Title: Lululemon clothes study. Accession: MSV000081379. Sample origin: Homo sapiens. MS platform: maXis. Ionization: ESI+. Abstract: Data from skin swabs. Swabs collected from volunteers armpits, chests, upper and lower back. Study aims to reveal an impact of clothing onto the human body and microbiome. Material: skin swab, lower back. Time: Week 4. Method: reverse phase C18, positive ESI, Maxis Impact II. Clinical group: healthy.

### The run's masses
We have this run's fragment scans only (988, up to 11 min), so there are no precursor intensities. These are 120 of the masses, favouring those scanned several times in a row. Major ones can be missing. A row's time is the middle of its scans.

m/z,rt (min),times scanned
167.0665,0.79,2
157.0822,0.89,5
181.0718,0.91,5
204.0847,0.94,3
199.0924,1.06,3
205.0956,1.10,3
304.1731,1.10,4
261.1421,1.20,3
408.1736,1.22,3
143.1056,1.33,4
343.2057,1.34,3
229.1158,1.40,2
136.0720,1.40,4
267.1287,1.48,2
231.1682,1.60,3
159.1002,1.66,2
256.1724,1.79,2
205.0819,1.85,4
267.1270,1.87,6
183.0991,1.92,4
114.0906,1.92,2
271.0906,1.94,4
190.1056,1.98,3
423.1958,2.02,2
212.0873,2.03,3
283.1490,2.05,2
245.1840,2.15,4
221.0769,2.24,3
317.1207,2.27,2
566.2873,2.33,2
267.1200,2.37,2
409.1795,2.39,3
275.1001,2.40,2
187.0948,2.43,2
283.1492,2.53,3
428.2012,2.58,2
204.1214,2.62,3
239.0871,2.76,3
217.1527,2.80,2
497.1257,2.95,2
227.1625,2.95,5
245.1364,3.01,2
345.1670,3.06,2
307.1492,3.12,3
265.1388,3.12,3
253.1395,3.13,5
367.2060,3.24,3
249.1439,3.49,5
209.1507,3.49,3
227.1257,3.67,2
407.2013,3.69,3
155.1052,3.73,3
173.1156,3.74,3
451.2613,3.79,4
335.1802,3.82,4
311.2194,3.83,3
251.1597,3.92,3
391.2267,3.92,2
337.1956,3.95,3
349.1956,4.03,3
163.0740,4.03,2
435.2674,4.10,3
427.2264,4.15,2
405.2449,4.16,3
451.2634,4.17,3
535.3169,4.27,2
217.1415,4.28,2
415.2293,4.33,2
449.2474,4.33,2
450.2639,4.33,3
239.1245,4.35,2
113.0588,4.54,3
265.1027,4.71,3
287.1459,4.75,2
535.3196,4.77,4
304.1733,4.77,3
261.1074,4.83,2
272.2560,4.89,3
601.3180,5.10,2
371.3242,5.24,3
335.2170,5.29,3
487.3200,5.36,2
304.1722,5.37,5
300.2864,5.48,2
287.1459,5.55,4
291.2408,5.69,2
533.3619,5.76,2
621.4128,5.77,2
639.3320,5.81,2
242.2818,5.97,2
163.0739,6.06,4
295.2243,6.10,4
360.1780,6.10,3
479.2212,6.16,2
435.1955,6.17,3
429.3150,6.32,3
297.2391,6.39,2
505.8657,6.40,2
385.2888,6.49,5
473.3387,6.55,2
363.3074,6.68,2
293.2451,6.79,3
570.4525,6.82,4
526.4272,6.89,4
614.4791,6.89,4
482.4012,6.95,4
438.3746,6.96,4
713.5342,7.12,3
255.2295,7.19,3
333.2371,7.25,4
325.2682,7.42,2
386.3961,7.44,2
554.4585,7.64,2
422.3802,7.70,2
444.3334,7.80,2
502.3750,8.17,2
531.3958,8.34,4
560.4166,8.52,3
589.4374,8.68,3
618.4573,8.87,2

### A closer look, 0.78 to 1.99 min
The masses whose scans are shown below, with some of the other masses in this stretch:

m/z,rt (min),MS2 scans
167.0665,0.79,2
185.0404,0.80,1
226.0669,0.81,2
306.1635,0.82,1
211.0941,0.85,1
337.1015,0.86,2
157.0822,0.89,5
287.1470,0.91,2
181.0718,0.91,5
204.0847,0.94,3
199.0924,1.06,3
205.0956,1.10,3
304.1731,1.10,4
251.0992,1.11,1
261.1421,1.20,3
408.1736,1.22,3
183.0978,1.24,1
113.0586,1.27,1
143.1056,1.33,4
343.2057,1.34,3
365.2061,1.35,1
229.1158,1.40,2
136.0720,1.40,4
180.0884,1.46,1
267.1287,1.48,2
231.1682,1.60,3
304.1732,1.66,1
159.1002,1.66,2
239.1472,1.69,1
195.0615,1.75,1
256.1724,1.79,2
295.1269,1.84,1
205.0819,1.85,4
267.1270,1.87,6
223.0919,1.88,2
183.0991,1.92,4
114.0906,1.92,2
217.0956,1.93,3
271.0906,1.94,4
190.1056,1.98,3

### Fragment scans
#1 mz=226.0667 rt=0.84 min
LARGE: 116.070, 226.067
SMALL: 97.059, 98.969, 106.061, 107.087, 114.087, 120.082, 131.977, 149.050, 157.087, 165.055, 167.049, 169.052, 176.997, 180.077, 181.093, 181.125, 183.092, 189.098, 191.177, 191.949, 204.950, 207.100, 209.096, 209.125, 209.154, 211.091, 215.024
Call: Tentative composition C8H13NNaO5+. This ion alone may not settle the call. Some main peaks are unassigned, so the spectrum may be mixed.

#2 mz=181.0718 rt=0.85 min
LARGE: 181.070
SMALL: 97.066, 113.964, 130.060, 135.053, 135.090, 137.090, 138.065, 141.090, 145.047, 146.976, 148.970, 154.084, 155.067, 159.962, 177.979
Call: Tentative composition C7H9N4O2+. This scan alone may not settle the call.

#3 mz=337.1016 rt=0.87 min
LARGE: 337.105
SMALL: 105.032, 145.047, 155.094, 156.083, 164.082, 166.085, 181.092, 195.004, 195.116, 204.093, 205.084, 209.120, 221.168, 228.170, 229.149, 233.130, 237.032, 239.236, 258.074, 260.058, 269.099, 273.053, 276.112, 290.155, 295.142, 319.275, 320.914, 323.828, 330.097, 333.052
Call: Tentative composition C18H18NaO5+. This ion alone may not settle the call.

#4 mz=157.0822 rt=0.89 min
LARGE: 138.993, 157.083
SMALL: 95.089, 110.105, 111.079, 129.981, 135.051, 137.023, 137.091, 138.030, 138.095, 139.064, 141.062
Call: Tentative composition C6H14NaO3+. This scan alone may not settle the call. Some main peaks are unassigned, so the spectrum may be mixed.

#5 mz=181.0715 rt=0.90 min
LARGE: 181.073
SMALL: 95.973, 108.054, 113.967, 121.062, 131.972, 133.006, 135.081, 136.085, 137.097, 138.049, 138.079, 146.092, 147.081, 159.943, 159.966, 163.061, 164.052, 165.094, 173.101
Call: Tentative composition C7H9N4O2+. This scan alone may not settle the call. Some main peaks are unassigned, so the spectrum may be mixed.

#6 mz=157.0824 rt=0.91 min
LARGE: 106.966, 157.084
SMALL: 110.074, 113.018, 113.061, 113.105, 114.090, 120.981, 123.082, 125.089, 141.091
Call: Tentative composition C6H14NaO3+. This scan alone may not settle the call.

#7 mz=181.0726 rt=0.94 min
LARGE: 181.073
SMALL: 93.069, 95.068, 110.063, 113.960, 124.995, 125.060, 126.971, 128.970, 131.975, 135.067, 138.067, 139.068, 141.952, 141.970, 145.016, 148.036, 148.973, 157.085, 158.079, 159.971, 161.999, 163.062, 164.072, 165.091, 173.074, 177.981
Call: The ion is C7H9N4O2+. This scan alone may not settle the call.

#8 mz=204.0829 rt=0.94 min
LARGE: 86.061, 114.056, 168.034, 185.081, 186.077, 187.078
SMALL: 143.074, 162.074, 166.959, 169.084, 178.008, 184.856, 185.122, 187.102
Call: Mass differences fit C2H2O to 162.074. Fragments with one fitting formula: 114.056 C5H8NO2+, 86.061 C4H8NO+.

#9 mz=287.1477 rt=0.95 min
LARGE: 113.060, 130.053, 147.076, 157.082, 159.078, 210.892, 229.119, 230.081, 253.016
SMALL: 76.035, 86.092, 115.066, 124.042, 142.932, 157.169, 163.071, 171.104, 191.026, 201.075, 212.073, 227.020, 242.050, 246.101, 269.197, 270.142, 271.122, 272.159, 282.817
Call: Tentative composition C14H23O6+. This ion alone may not settle the call. Some main peaks are unassigned, so the spectrum may be mixed.

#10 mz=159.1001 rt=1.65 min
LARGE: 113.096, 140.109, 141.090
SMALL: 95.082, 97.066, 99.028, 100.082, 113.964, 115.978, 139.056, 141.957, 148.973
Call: Ion C8H15O3+, likely [M+H]+ of C8H14O3; structure open.
Structure candidates for C8H14O3 [M+H]+, most likely first:
  2,5,5-trimethyloxolane-3-carboxylic acid, CC1OC(C)(C)CC1C(=O)O, p=0.05
  5-Oxooctanoic acid, CCCC(=O)CCCC(=O)O, p=0.04
  7-keto-n-caprylic acid, CC(=O)CCCCCC(=O)O, p=0.04
  something else, p=0.87
Peak assignments:
  m/z 141.090 C8H13O2+ (loss of H2O)
  m/z 113.096 C7H13O+ (loss of CH2O2)
  m/z 97.066 C6H9O+ (loss of C2H6O2)

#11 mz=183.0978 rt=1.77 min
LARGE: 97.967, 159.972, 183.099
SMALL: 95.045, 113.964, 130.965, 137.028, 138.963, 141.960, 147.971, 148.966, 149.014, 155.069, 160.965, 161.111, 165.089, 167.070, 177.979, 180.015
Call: Tentative composition C6H11N6O+. This scan alone may not settle the call. Some main peaks are unassigned, so the spectrum may be mixed.

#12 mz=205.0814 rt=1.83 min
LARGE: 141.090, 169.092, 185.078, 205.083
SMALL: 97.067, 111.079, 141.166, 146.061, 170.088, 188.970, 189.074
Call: The ion is C10H14NaO3+. This ion alone may not settle the call.

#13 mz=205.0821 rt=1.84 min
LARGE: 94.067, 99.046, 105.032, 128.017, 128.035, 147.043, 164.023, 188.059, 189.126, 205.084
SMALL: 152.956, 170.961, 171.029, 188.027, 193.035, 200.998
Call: Tentative composition C10H14NaO3+. This ion alone may not settle the call. Some main peaks are unassigned, so the spectrum may be mixed.

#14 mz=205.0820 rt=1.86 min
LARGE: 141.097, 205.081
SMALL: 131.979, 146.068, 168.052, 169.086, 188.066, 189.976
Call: The ion is C10H14NaO3+. This ion alone may not settle the call.

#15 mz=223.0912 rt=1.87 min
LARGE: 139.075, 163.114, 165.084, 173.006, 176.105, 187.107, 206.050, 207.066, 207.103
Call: Tentative composition C10H16NaO4+. This ion alone may not settle the call.

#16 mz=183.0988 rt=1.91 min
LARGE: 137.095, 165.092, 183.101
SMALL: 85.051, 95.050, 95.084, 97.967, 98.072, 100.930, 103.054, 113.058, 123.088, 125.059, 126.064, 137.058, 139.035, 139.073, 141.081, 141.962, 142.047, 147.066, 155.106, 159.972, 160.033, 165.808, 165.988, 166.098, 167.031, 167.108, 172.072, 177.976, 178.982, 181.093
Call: Tentative composition C6H11N6O+. This scan alone may not settle the call.

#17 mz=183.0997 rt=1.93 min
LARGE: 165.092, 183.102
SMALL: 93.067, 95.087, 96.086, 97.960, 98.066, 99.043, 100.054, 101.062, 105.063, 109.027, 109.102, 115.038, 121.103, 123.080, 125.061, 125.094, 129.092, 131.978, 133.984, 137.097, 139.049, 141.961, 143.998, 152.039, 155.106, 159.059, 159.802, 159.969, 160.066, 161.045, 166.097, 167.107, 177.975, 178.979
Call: Tentative composition C10H15O3+.

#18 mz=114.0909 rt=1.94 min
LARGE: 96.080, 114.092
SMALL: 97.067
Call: Ion C6H12NO+, likely [M+H]+ of C6H11NO; structure open. This scan alone may not settle the call.
Structure candidates for C6H11NO [M+H]+, most likely first:
  1-imino-4-methylpentan-3-one, CC(C)C(=O)CC=N, p=0.23
  CCC(O)=CC(C)=N, p=0.05
  something else, p=0.72
Peak assignments:
  m/z 114.092 C6H12NO+ (precursor)
  m/z 97.067 C6H9O+ (loss of NH3)
  m/z 96.080 C6H10N+ (loss of H2O)

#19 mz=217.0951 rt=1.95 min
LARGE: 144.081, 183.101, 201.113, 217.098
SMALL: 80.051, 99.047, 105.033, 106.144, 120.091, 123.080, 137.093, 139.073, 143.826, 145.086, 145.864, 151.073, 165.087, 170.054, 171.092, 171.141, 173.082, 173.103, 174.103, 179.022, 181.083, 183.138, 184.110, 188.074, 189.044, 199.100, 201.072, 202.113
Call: Tentative composition C12H13N2O2+.

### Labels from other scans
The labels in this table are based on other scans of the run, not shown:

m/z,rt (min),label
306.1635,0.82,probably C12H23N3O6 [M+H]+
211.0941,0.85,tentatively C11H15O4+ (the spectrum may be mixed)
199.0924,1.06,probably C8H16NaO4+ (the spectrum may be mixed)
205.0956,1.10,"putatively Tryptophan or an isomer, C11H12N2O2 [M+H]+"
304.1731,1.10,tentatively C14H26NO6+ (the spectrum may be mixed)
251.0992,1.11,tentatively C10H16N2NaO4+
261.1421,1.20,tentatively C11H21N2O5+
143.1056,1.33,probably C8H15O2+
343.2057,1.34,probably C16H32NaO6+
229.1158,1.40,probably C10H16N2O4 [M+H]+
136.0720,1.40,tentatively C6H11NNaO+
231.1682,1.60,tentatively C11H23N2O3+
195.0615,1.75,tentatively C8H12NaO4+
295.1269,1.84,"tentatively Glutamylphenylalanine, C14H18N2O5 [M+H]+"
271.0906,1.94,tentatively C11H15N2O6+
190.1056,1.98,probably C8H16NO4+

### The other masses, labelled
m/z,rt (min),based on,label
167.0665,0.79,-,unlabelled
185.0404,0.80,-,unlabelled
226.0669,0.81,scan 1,tentatively C8H13NNaO5+ (the spectrum may be mixed)
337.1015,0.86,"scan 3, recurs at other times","tentatively C18H18NaO5+ (perhaps background, or a peak's tail)"
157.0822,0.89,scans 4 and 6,tentatively C6H14NaO3+ (the spectrum may be mixed)
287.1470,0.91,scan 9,tentatively C14H23O6+ (the spectrum may be mixed)
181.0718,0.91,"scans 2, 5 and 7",tentatively C7H9N4O2+
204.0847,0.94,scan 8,unlabelled
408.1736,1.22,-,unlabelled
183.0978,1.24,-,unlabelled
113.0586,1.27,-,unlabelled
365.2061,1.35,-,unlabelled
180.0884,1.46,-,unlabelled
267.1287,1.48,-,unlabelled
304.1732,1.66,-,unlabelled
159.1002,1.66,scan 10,probably C8H14O3 [M+H]+
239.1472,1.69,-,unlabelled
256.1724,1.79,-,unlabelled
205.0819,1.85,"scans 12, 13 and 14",probably C10H14NaO3+
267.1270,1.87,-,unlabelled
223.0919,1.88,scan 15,tentatively C10H16NaO4+
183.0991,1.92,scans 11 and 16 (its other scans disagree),tentatively C6H11N6O+ (the spectrum may be mixed)
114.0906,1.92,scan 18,probably C6H11NO [M+H]+
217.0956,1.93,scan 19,tentatively C12H13N2O2+